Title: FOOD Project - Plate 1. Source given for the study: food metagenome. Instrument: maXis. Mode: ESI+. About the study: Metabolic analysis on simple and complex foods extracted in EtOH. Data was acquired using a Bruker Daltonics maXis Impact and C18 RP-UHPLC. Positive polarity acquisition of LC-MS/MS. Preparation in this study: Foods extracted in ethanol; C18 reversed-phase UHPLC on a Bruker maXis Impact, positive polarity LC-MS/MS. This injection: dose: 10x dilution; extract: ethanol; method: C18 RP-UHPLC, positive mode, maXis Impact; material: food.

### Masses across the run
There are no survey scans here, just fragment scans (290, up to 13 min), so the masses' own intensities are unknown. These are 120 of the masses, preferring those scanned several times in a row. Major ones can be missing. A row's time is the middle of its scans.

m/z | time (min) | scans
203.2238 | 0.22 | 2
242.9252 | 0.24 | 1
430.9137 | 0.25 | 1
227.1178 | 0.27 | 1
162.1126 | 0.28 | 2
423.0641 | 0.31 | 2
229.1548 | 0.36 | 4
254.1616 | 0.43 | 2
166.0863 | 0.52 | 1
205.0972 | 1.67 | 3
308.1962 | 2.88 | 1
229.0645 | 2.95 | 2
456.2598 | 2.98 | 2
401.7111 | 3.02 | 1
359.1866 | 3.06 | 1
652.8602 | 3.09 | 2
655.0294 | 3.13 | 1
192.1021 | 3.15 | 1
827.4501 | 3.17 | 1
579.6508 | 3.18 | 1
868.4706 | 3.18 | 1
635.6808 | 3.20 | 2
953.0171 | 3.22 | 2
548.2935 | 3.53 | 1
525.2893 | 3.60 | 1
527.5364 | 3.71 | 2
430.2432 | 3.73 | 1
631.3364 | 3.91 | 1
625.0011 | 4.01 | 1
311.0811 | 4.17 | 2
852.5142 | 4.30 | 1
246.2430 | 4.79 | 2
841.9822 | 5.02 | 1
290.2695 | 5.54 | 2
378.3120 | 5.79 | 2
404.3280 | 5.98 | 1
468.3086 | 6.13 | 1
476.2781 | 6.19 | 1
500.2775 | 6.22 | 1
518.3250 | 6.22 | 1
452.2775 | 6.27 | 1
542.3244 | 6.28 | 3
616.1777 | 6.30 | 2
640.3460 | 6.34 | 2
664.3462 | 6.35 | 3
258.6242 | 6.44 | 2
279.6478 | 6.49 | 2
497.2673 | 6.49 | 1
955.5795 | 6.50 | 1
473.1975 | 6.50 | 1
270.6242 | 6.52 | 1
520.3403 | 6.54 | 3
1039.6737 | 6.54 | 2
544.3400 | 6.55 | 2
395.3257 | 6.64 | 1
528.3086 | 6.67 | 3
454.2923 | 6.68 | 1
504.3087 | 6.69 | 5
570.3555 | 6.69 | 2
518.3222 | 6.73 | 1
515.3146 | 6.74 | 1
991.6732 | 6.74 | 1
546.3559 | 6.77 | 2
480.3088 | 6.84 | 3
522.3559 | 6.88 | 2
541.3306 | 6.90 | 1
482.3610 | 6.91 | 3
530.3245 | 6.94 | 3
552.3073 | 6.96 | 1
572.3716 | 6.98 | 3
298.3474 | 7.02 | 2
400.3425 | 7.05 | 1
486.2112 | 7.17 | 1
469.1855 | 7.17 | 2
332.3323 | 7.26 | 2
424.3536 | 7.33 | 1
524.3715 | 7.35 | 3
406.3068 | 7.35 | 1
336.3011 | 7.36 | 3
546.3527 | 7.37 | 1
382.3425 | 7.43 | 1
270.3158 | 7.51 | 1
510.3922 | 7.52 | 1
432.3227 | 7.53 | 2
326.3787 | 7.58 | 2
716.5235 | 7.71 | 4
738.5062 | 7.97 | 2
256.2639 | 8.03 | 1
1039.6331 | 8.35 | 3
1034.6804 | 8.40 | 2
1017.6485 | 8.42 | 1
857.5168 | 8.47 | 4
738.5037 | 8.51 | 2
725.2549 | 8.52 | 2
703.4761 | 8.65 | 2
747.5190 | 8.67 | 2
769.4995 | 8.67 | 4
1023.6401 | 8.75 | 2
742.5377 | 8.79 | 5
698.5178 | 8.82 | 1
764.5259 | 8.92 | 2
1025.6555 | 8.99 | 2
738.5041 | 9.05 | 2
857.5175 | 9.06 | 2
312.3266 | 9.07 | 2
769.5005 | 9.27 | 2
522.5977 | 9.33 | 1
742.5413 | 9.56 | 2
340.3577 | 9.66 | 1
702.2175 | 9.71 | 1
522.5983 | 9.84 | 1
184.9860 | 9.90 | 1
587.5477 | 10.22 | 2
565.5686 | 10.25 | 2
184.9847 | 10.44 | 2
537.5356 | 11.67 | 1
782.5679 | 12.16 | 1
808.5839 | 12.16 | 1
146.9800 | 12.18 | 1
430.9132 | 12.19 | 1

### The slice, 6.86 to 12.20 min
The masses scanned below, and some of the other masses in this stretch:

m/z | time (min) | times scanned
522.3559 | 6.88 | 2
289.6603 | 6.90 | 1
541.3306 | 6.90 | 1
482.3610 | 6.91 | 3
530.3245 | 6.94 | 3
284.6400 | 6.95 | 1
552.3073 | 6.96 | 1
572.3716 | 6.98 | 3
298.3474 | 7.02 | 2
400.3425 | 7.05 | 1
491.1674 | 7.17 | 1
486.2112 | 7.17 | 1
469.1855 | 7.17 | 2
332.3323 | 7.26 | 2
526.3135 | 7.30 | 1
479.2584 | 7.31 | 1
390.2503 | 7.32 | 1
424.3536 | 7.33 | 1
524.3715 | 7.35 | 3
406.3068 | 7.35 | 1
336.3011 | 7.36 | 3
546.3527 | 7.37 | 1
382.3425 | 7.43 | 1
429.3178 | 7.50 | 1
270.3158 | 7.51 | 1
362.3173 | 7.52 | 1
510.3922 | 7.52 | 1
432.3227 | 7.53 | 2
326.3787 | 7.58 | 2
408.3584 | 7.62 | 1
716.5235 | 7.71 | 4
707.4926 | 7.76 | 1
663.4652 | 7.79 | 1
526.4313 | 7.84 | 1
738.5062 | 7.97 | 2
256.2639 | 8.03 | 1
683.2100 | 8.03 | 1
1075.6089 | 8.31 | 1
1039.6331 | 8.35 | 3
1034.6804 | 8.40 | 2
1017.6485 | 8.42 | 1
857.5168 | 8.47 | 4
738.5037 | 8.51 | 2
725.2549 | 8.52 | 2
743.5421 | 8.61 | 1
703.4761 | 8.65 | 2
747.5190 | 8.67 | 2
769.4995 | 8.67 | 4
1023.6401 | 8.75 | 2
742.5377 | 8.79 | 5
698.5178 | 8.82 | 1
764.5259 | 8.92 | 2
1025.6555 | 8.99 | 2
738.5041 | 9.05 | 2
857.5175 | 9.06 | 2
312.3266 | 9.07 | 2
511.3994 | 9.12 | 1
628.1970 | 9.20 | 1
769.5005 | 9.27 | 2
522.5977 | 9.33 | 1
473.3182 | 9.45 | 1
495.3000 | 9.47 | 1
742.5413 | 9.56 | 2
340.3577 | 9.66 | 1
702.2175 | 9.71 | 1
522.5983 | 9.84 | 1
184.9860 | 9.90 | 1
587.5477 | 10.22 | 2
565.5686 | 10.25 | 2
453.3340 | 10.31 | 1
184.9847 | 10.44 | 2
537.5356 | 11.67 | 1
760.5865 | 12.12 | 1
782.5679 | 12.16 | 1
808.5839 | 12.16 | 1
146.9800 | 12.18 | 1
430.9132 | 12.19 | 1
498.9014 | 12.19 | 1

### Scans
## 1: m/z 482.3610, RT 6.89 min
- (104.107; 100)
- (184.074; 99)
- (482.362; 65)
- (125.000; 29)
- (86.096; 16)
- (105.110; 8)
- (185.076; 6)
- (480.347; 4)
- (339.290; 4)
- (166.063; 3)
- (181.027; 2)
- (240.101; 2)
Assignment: [M+H]+ of LPC O-16:0, C24H52NO6P; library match, given at the level the spectrum supports. (ether lysophosphatidylcholine).
Assigned peaks:
- 482.362 = C24H53NO6P+ (precursor)
- 184.074 = C5H15NO4P+
- 166.063 = C5H13NO3P+
- 125.000 = C2H6O4P+
- 104.107 = C5H14NO+
- 86.096 = C5H12N+

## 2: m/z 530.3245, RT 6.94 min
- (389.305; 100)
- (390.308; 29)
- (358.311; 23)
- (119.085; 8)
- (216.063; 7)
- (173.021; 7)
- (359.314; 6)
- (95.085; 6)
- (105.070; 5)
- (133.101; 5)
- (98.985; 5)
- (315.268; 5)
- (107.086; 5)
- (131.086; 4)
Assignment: LPE 22:4, C27H48NO7P, [M+H]+; lysophosphatidylethanolamine by its class-specific fragments.
Assigned peaks:
- 389.305 = C25H41O3+
- 315.268 = C22H35O+
- 216.063 = C5H15NO6P+
- 173.021 = C3H10O6P+
- 133.101 = C10H13+
- 131.086 = C10H11+
- 119.085 = C9H11+
- 107.086 = C8H11+
- 105.070 = C8H9+
- 98.985 = H4O4P+
- 95.085 = C7H11+

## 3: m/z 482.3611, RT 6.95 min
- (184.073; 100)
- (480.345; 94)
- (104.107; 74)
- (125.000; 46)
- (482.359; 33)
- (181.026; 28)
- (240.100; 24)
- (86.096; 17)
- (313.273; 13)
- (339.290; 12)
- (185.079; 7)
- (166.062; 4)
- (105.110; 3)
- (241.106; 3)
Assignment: Probably LPC O-16:0, C24H52NO6P, as [M+H]+.
Assigned peaks:
- 482.359 = C24H53NO6P+ (precursor)
- 339.290 = C21H39O3+
- 313.273 = C19H37O3+
- 184.073 = C5H15NO4P+
- 181.026 = C5H10O5P+
- 125.000 = C2H6O4P+
- 104.107 = C5H14NO+
- 86.096 = C5H12N+

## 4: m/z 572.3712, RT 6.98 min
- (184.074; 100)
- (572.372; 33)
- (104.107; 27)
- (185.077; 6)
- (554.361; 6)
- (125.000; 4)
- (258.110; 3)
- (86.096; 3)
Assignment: lysophosphatidylcholine; LPC 22:4; C30H54NO7P; [M+H]+. Double-bond position and branching are not determined.
Assigned peaks:
- 572.372 = C30H55NO7P+ (precursor)
- 554.361 = C30H53NO6P+ loss of H2O
- 184.074 = C5H15NO4P+
- 125.000 = C2H6O4P+
- 104.107 = C5H14NO+

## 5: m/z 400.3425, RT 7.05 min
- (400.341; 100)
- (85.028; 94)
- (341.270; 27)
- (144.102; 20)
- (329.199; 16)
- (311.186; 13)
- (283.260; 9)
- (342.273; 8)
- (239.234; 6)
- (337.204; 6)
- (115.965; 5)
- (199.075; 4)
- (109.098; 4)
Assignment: Lipid: CAR 16:0 (C23H45NO4, [M+H]+). The spectrum gives chain length, not branching or attachment site.
Assigned peaks:
- 400.341 = C23H46NO4+ (precursor)
- 144.102 = C7H14NO2+
- 85.028 = C4H5O2+

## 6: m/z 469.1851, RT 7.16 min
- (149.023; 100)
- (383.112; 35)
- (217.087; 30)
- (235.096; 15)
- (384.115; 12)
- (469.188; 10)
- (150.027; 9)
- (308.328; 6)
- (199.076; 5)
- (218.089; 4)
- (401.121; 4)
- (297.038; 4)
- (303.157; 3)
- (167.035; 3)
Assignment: Ion formula probably C26H29O8+.
Assigned peaks:
- 469.188 = C26H29O8+ (precursor)
- 383.112 = C21H19O7+ loss of C5H10O
- 235.096 = C13H15O4+
- 199.076 = C13H11O2+
- 149.023 = C8H5O3+
Chance of each structure for C26H28O8 [M+H]+:
- CC1(C)COC(=O)c2ccccc2C(=O)OCC(C)(C)COC(=O)c2ccccc2C(=O)OC1, p=36%
- CC1(C)COC(=O)c2ccc(cc2)C(=O)OCC(C)(C)COC(=O)c2ccc(cc2)C(=O)OC1, p=8%
- CC1(C)COC(=O)c2cccc(c2)C(=O)OCC(C)(C)COC(=O)c2cccc(c2)C(=O)OC1, p=6%
- none of these, p=50%

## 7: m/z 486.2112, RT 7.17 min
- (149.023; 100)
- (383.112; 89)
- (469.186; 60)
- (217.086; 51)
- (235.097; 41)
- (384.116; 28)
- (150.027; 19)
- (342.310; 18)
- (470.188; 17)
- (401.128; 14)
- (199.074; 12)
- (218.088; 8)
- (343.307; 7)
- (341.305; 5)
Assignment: Likely formula C26H28O8 ([M+NH4]+, ion C26H32NO8+).
Assigned peaks:
- 469.186 = C26H29O8+ loss of NH3
- 383.112 = C21H19O7+
- 235.097 = C13H15O4+
- 217.086 = C13H13O3+
- 199.074 = C13H11O2+
- 149.023 = C8H5O3+
Chance of each structure for C26H28O8 [M+NH4]+:
- CC1(C)COC(=O)c2ccc(cc2)C(=O)OCC(C)(C)COC(=O)c2ccc(cc2)C(=O)OC1, p=23%
- CC1(C)COC(=O)c2cccc(c2)C(=O)OCC(C)(C)COC(=O)c2cccc(c2)C(=O)OC1, p=20%
- CC1(C)COC(=O)c2ccccc2C(=O)OCC(C)(C)COC(=O)c2ccccc2C(=O)OC1, p=17%
- O=C1OCCCCCOC(=O)c2ccc(cc2)C(=O)OCCCCCOC(=O)c2ccc1cc2, p=4%
- none of these, p=36%

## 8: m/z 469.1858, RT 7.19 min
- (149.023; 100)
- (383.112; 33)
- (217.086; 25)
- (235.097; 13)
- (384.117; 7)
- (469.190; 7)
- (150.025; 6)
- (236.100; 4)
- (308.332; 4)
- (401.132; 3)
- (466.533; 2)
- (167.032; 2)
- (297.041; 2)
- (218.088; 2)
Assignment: Appears at about the same time as scan 7, and together they fit one molecule, C26H28O8, as [M+NH4]+ there and [M+H]+ here. So this ion is probably C26H29O8+.
Assigned peaks:
- 469.190 = C26H29O8+ (precursor)
- 383.112 = C21H19O7+ loss of C5H10O
- 235.097 = C13H15O4+
- 217.086 = C13H13O3+
- 149.023 = C8H5O3+
Chance of each structure for C26H28O8 [M+H]+:
- CC1(C)COC(=O)c2ccccc2C(=O)OCC(C)(C)COC(=O)c2ccccc2C(=O)OC1, p=36%
- CC1(C)COC(=O)c2ccc(cc2)C(=O)OCC(C)(C)COC(=O)c2ccc(cc2)C(=O)OC1, p=8%
- CC1(C)COC(=O)c2cccc(c2)C(=O)OCC(C)(C)COC(=O)c2cccc(c2)C(=O)OC1, p=6%
- none of these, p=50%

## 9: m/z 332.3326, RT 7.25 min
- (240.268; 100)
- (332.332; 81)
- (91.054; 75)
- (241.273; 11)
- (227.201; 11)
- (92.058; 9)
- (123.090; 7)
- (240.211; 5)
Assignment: Benzyl-dimethyl-tetradecylammonium, CCCCCCCCCCCCCC[N+](C)(C)Cc1ccccc1 or a close isomer (C23H42N, [M]+). Class: Benzene and substituted derivatives.
Assigned peaks:
- 332.332 = C23H42N+ (precursor)
- 240.268 = C16H34N+ loss of C7H8
- 91.054 = C7H7+

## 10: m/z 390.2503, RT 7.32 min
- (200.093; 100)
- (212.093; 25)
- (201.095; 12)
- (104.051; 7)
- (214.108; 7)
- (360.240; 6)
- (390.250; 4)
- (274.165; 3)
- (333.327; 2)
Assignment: Not annotated.

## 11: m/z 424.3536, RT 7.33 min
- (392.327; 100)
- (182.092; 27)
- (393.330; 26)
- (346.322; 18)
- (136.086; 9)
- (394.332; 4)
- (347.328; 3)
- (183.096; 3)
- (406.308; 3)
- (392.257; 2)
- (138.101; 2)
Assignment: Losses from the precursor: CH4O to 392.327. Tentative formulas, best first: C24H46N3O3+ 0.50.

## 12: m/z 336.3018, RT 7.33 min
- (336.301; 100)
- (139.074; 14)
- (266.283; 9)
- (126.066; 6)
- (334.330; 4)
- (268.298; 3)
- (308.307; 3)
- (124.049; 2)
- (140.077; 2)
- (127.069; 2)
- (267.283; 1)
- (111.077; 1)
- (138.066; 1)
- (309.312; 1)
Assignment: Likely formula C20H37N3O ([M+H]+, ion C20H38N3O+).
Assigned peaks:
- 336.301 = C20H38N3O+ (precursor)
- 266.283 = C18H36N+ loss of C2H2N2O
- 139.074 = C6H9N3O+•
- 138.066 = C6H8N3O+
- 126.066 = C5H8N3O+
- 124.049 = C5H6N3O+

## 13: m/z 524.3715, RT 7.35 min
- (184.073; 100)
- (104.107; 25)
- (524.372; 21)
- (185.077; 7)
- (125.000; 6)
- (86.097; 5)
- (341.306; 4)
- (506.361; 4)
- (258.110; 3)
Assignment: lysophosphatidylcholine; LPC 18:0; C26H54NO7P; [M+H]+. The spectrum gives chain length, not branching or attachment site.
Assigned peaks:
- 524.372 = C26H55NO7P+ (precursor)
- 184.073 = C5H15NO4P+
- 125.000 = C2H6O4P+
- 104.107 = C5H14NO+
- 86.097 = C5H12N+

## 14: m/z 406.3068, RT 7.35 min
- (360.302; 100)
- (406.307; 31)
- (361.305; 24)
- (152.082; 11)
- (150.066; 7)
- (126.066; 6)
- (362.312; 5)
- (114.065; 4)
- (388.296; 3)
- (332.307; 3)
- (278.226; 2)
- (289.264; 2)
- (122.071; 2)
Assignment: Likely formula C23H39N3O3 ([M+H]+, ion C23H40N3O3+).
Assigned peaks:
- 406.307 = C23H40N3O3+ (precursor)
- 360.302 = C22H38N3O+ loss of CH2O2
- 152.082 = C7H10N3O+
- 150.066 = C7H8N3O+
- 126.066 = C5H8N3O+

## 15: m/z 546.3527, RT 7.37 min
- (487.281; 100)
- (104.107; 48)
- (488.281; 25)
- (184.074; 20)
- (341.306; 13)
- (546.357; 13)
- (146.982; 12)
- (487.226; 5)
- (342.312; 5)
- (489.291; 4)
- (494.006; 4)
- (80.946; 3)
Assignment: Appears at about the same time as scan 13, and together they fit one molecule, C26H54NO7P, as [M+H]+ there and [M+Na]+ here. Lipid LPC 18:0 (C26H54NO7P, [M+Na]+), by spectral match.
Assigned peaks:
- 546.357 = C26H54NNaO7P+ (precursor)
- 341.306 = C24H39N+•
- 104.107 = C5H14NO+

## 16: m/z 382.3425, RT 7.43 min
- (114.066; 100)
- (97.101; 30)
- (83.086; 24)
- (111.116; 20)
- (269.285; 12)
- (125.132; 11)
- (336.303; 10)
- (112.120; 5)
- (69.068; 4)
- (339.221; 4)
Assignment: Tentative formulas, best first: C22H44N3O2+ 0.71. Top candidate: [M+H]+ of C22H43N3O2. If C22H44N3O2+: fragment formulas: 125.132 C9H17+, 114.066 C4H8N3O+, 111.116 C8H15+, 97.101 C7H13+, 83.086 C6H11+.

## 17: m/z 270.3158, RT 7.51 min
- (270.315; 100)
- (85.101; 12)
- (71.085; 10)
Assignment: The ion is C18H40N+. Class: Organonitrogen compounds.
Assigned peaks:
- 270.315 = C18H40N+ (precursor)
- 85.101 = C6H13+
- 71.085 = C5H11+

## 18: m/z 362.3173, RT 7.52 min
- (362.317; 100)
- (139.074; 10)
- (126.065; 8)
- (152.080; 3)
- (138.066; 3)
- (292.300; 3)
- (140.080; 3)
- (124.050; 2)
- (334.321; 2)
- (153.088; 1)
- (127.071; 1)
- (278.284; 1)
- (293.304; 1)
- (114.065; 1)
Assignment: Losses from the precursor: CO to 334.321. Low-mass fragments fit 138.066 C6H8N3O+, 126.065 C5H8N3O+, 124.050 C5H6N3O+.

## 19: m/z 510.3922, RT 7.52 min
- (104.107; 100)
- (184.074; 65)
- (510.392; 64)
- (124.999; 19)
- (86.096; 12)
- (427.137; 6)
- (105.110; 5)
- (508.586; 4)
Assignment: Probably LPC O-18:0, C26H56NO6P, as [M+H]+.
Assigned peaks:
- 510.392 = C26H57NO6P+ (precursor)
- 184.074 = C5H15NO4P+
- 124.999 = C2H6O4P+
- 104.107 = C5H14NO+
- 86.096 = C5H12N+

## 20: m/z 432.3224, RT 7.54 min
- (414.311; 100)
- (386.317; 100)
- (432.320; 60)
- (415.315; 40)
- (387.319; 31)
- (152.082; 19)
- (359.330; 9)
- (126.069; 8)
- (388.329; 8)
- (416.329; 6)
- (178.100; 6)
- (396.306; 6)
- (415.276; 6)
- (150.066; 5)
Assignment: Ion formula probably C25H42N3O3+.

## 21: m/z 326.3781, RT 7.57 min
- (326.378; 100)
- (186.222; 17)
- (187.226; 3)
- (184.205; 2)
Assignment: Didecyl-dimethylammonium, CCCCCCCCCC[N+](C)(C)CCCCCCCCCC or a close isomer (C22H48N, [M]+). Class: Organonitrogen compounds.
Assigned peaks:
- 326.378 = C22H48N+ (precursor)
- 186.222 = C12H28N+
- 184.205 = C12H26N+

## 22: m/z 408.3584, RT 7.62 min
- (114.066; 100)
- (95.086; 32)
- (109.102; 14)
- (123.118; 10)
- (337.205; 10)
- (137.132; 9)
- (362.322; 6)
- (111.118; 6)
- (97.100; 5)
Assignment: Tentative formulas, best first: C24H46N3O2+ 0.59. Top candidate: [M+H]+ of C24H45N3O2. If C24H46N3O2+: fragment formulas: 137.132 C10H17+, 114.066 C4H8N3O+, 97.100 C7H13+, 95.086 C7H11+.

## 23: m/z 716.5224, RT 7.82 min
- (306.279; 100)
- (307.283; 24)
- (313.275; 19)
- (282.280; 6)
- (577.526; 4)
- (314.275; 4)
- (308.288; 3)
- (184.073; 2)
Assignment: Tentatively LNAPE 16:0/N-18:2, CCCCCC=CCC=CCCCCCCCC(=O)NCCOP(=O)(O)OCC(O)COC(=O)CCCCCCCCCCCCCCC or a related isomer (C39H74NO8P, [M+H]+). Class: Glycerophospholipids.
Assigned peaks:
- 313.275 = C22H35N+•
- 306.279 = C20H36NO+

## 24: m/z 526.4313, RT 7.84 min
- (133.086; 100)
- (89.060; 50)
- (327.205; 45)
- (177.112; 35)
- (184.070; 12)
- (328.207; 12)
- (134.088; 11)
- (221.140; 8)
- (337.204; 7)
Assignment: Likely formula C27H56O8 ([M+NH4]+, ion C27H60NO8+). Class: Organooxygen compounds.
Chance of each structure for C27H56O8 [M+NH4]+:
- CCCCCCCCCCCCCOCCOCCOCCOCCOCCOCCOCCO, p=19%
- CCCCCCCCCCCC(C)OCCOCCOCCOCCOCCOCCOCCO (in silico), p=10%
- none of these, p=71%

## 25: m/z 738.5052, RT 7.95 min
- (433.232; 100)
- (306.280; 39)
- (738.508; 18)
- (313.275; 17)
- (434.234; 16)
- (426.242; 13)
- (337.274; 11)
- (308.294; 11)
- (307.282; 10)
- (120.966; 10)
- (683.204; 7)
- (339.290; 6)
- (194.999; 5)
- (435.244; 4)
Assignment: LNAPE 16:0/N-18:2, CCCCCC=CCC=CCCCCCCCC(=O)NCCOP(=O)(O)OCC(O)COC(=O)CCCCCCCCCCCCCCC or a close isomer (C39H74NO8P, [M+Na]+). Class: Glycerophospholipids.
Assigned peaks:
- 738.508 = C39H74NNaO8P+ (precursor)
- 433.232 = C19H39NaO7P+
- 337.274 = C21H37O3+
- 313.275 = C22H35N+•
- 308.294 = C20H38NO+
Chance of each structure for C39H74NO8P [M+Na]+:
- LNAPE 16:0/N-18:2, CCCCCC=CCC=CCCCCCCCC(=O)NCCOP(=O)(O)OCC(O)COC(=O)CCCCCCCCCCCCCCC, p=39%
- none of these, p=61%

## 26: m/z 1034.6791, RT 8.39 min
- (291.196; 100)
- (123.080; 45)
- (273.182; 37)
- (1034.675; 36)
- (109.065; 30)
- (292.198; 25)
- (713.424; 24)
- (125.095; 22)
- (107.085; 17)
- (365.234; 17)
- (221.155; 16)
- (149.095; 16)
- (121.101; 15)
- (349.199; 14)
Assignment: Low-mass fragments fit 123.080 C8H11O+, 121.101 C9H13+, 109.065 C7H9O+, 107.085 C8H11+.

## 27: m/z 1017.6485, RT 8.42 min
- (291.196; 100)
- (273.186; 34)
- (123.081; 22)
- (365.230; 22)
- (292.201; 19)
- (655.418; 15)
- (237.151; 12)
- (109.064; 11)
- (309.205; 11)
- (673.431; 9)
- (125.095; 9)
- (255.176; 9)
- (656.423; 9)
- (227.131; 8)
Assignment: Not annotated.

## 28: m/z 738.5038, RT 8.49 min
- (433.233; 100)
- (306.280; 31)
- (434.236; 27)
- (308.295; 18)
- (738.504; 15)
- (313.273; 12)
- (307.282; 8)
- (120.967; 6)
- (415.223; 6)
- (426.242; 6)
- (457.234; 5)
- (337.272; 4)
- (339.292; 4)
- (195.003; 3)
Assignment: LNAPE 16:0/N-18:2, CCCCCC=CCC=CCCCCCCCC(=O)NCCOP(=O)(O)OCC(O)COC(=O)CCCCCCCCCCCCCCC or a close isomer (C39H74NO8P, [M+Na]+). Class: Glycerophospholipids.
Assigned peaks:
- 738.504 = C39H74NNaO8P+ (precursor)
- 457.234 = C23H38O7P+
- 415.223 = C21H36O6P+
- 313.273 = C19H37O3+
- 308.295 = C20H38NO+
- 306.280 = C20H36NO+
Chance of each structure for C39H74NO8P [M+Na]+:
- LNAPE 16:0/N-18:2, CCCCCC=CCC=CCCCCCCCC(=O)NCCOP(=O)(O)OCC(O)COC(=O)CCCCCCCCCCCCCCC, p=39%
- none of these, p=61%

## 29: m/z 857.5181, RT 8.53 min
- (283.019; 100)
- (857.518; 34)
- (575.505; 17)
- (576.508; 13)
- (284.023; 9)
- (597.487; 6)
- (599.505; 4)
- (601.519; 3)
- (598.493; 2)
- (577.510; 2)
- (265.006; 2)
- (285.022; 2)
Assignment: Likely formula C43H79O13P ([M+Na]+, ion C43H79NaO13P+).
Assigned peaks:
- 857.518 = C43H79NaO13P+ (precursor)
- 597.487 = C39H65O4+
- 283.019 = C6H13NaO9P+

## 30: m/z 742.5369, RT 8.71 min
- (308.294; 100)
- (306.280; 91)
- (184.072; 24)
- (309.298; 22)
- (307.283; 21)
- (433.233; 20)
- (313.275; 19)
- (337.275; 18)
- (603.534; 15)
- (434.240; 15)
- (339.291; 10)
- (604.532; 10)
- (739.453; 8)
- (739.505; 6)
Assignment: Ion formula probably C41H77NO8P+. Class: Glycerophospholipids.
Assigned peaks:
- 603.534 = C39H71O4+
- 433.233 = C21H38O7P+
- 339.291 = C24H37N+•
- 337.275 = C24H35N+•
- 313.275 = C22H35N+•
- 308.294 = C20H38NO+
- 184.072 = C5H15NO4P+

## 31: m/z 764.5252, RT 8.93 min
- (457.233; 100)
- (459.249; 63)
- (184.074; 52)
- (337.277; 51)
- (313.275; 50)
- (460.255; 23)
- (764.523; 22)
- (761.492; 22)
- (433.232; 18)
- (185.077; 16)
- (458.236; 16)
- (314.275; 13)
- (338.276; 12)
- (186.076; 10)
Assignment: Level 4: C43H75NO8P+.
Assigned peaks:
- 764.523 = C43H75NO8P+ (precursor)
- 459.249 = C23H40O7P+
- 457.233 = C23H38O7P+
- 337.277 = C24H35N+•
- 313.275 = C22H35N+•

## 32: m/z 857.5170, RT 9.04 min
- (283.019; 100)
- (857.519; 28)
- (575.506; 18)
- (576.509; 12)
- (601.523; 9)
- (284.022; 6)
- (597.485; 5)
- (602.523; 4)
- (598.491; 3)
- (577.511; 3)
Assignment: Likely formula C43H79O13P ([M+Na]+, ion C43H79NaO13P+). Class: Glycerophospholipids.
Assigned peaks:
- 857.519 = C43H79NaO13P+ (precursor)
- 283.019 = C6H13NaO9P+

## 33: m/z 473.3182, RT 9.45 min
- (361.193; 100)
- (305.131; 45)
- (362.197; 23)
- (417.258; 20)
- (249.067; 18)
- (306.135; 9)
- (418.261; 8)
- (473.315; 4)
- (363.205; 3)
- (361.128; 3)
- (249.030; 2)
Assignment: Likely formula C29H45O3P ([M+H]+, ion C29H46O3P+).
Assigned peaks:
- 473.315 = C29H46O3P+ (precursor)
- 361.193 = C21H30O3P+
- 249.067 = C13H14O3P+
Chance of each structure for C29H45O3P [M+H]+:
- CC(C)(C)c1ccc(OP(C)(=O)Oc2ccc(C(C)(C)C)cc2C(C)(C)C)c(C(C)(C)C)c1, p=25%
- bis(2,4-ditert-butylphenyl) methyl phosphite, COP(Oc1ccc(C(C)(C)C)cc1C(C)(C)C)Oc1ccc(C(C)(C)C)cc1C(C)(C)C, p=14%
- Cc1cc(C(C)(C)C)c(OP(O)Oc2ccc(C(C)(C)C)cc2C(C)(C)C)c(C(C)(C)C)c1, p=11%
- none of these, p=50%

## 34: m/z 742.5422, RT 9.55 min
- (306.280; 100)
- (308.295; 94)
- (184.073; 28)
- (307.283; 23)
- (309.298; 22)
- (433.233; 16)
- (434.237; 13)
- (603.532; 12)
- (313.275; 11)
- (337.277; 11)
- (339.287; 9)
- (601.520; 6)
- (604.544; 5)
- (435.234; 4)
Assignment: Ion formula probably C41H77NO8P+. Class: Glycerophospholipids.
Assigned peaks:
- 603.532 = C39H71O4+
- 601.520 = C39H69O4+
- 433.233 = C21H38O7P+
- 337.277 = C24H35N+•
- 313.275 = C22H35N+•
- 308.295 = C20H38NO+
- 306.280 = C20H36NO+
- 184.073 = C5H15NO4P+

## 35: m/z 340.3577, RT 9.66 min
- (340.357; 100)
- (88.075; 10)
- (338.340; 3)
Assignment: Likely formula C22H45NO ([M+H]+, ion C22H46NO+).
Assigned peaks:
- 340.357 = C22H46NO+ (precursor)
- 88.075 = C4H10NO+
Chance of each structure for C22H45NO [M+H]+:
- 4-octadecylmorpholine, CCCCCCCCCCCCCCCCCCN1CCOCC1, p=15%
- N-octadecylbutanamide, CCCCCCCCCCCCCCCCCCNC(=O)CCC, p=4%
- none of these, p=81%

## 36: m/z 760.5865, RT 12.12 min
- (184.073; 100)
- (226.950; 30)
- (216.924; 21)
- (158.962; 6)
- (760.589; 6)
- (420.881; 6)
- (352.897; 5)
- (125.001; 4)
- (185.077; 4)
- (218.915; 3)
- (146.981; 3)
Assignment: Probably PC 34:1, C42H82NO8P, as [M+H]+. This ion alone may not settle the call.
Assigned peaks:
- 760.589 = C42H83NO8P+ (precursor)
- 184.073 = C5H15NO4P+

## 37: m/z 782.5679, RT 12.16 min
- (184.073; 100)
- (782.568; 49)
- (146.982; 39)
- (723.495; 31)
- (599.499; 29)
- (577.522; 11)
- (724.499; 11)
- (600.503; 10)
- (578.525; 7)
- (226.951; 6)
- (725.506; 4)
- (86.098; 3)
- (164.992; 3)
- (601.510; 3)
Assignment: Comes out with scan 36, and the two masses fit one molecule, C42H82NO8P, as [M+H]+ there and [M+Na]+ here. The ion is then C42H82NNaO8P+.
Assigned peaks:
- 782.568 = C42H82NNaO8P+ (precursor)
- 725.506 = C39H75NaO8P+ loss of C3H7N
- 599.499 = C37H68NaO4+
- 577.522 = C40H67NO+•
- 146.982 = C2H5NaO4P+

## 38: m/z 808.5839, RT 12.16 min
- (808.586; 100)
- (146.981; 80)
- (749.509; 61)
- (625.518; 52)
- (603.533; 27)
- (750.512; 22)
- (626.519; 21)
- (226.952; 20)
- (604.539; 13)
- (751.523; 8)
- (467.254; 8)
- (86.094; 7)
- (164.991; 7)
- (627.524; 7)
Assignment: [M+Na]+ of C44H84NO8P. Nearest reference: PC 36:2; the fit is partial. Belongs to phosphatidylcholine.
Assigned peaks:
- 808.586 = C44H84NNaO8P+ (precursor)
- 749.509 = C41H75NaO8P+ loss of C3H9N
- 625.518 = C41H69O4+
- 146.981 = C2H5NaO4P+

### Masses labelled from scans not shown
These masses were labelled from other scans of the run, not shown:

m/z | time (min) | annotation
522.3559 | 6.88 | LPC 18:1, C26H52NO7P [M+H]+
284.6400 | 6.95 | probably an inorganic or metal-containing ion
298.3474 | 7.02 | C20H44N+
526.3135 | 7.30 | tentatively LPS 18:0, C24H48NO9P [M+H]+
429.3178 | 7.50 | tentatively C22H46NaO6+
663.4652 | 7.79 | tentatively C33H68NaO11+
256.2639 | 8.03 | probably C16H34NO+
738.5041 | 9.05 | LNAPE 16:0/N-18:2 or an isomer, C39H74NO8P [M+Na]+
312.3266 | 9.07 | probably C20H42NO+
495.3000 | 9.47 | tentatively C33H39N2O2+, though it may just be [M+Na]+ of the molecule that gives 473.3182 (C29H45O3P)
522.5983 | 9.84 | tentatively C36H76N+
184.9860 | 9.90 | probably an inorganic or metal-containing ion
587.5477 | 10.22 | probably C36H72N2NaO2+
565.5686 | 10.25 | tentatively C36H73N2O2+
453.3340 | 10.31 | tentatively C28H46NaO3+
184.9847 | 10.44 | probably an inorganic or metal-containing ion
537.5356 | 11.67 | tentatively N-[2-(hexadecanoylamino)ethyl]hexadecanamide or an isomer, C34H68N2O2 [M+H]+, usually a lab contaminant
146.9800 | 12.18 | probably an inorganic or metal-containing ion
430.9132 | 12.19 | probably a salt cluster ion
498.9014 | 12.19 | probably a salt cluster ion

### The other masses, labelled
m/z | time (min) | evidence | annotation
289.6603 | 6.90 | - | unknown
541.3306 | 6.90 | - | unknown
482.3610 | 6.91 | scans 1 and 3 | putatively LPC O-16:0, C24H52NO6P [M+H]+
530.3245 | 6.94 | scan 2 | LPE 22:4, C27H48NO7P [M+H]+
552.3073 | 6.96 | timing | probably [M+Na]+ of the molecule that gives 530.3245 (LPE 22:4)
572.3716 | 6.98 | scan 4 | LPC 22:4, C30H54NO7P [M+H]+
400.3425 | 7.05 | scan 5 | CAR 16:0, C23H45NO4 [M+H]+
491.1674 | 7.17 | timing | probably [M+Na]+ of the molecule that gives 486.2112 (C26H28O8)
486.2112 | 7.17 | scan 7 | probably C26H28O8 [M+NH4]+
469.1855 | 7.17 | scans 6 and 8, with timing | probably [M+H]+ of the molecule that gives 486.2112 (C26H28O8)
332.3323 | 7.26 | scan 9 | Benzyl-dimethyl-tetradecylammonium or an isomer, C23H42N [M]+, usually a lab contaminant
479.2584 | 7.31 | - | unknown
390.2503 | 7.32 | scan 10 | unknown
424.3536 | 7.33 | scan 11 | unknown
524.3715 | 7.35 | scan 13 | LPC 18:0, C26H54NO7P [M+H]+
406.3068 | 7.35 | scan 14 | probably C23H39N3O3 [M+H]+
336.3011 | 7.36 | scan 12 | probably C20H37N3O [M+H]+
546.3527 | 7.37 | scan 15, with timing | probably [M+Na]+ of the molecule that gives 524.3715 (LPC 18:0)
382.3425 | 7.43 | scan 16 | unknown
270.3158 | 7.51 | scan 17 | C18H40N+
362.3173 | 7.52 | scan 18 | unknown
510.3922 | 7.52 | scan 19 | likely LPC O-18:0, C26H56NO6P [M+H]+
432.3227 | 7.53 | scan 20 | tentatively C25H42N3O3+
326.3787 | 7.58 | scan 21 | Didecyl-dimethylammonium or an isomer, C22H48N [M]+, usually a lab contaminant
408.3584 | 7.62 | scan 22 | unknown
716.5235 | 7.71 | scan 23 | tentatively LNAPE 16:0/N-18:2 or an isomer, C39H74NO8P [M+H]+
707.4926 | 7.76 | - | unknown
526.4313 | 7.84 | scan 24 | probably C27H56O8 [M+NH4]+
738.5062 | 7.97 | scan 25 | LNAPE 16:0/N-18:2 or an isomer, C39H74NO8P [M+Na]+
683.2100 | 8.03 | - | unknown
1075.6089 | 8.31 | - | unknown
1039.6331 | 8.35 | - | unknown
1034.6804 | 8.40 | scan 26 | unknown
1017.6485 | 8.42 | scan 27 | unknown
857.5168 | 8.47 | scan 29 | probably C43H79O13P [M+Na]+
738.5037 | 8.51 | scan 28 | LNAPE 16:0/N-18:2 or an isomer, C39H74NO8P [M+Na]+
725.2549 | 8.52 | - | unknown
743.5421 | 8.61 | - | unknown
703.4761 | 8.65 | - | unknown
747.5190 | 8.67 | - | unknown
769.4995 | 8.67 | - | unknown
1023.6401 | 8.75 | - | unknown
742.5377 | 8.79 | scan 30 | tentatively C41H77NO8P+
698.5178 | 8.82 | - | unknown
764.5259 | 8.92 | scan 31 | C43H75NO8P+
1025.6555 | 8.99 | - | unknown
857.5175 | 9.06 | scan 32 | probably C43H79O13P [M+Na]+
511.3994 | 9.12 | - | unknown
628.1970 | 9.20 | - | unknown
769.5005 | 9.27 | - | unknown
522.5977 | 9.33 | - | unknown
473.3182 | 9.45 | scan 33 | probably C29H45O3P [M+H]+
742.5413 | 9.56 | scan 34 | tentatively C41H77NO8P+
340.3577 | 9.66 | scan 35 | probably C22H45NO [M+H]+
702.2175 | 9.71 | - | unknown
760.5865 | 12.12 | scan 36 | likely PC 34:1, C42H82NO8P [M+H]+
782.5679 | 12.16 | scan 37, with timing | probably [M+Na]+ of the molecule that gives 760.5865 (likely PC 34:1)
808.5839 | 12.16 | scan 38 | tentatively PC 36:2 or an isomer, C44H84NO8P [M+Na]+

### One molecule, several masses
- At 6.94 min, 2 masses probably come from one molecule, LPE 22:4 (C27H48NO7P): 530.3245 [M+H]+ and 552.3073 [M+Na]+.
- At 7.17 min, 3 masses probably come from one molecule, C26H28O8: 486.2112 [M+NH4]+, 469.1855 [M+H]+ and 491.1674 [M+Na]+.
- At 7.35 min, 2 masses probably come from one molecule, LPC 18:0 (C26H54NO7P): 524.3715 [M+H]+ and 546.3527 [M+Na]+.
- At 12.12 min, 2 masses probably come from one molecule, likely PC 34:1 (C42H82NO8P): 760.5865 [M+H]+ and 782.5679 [M+Na]+.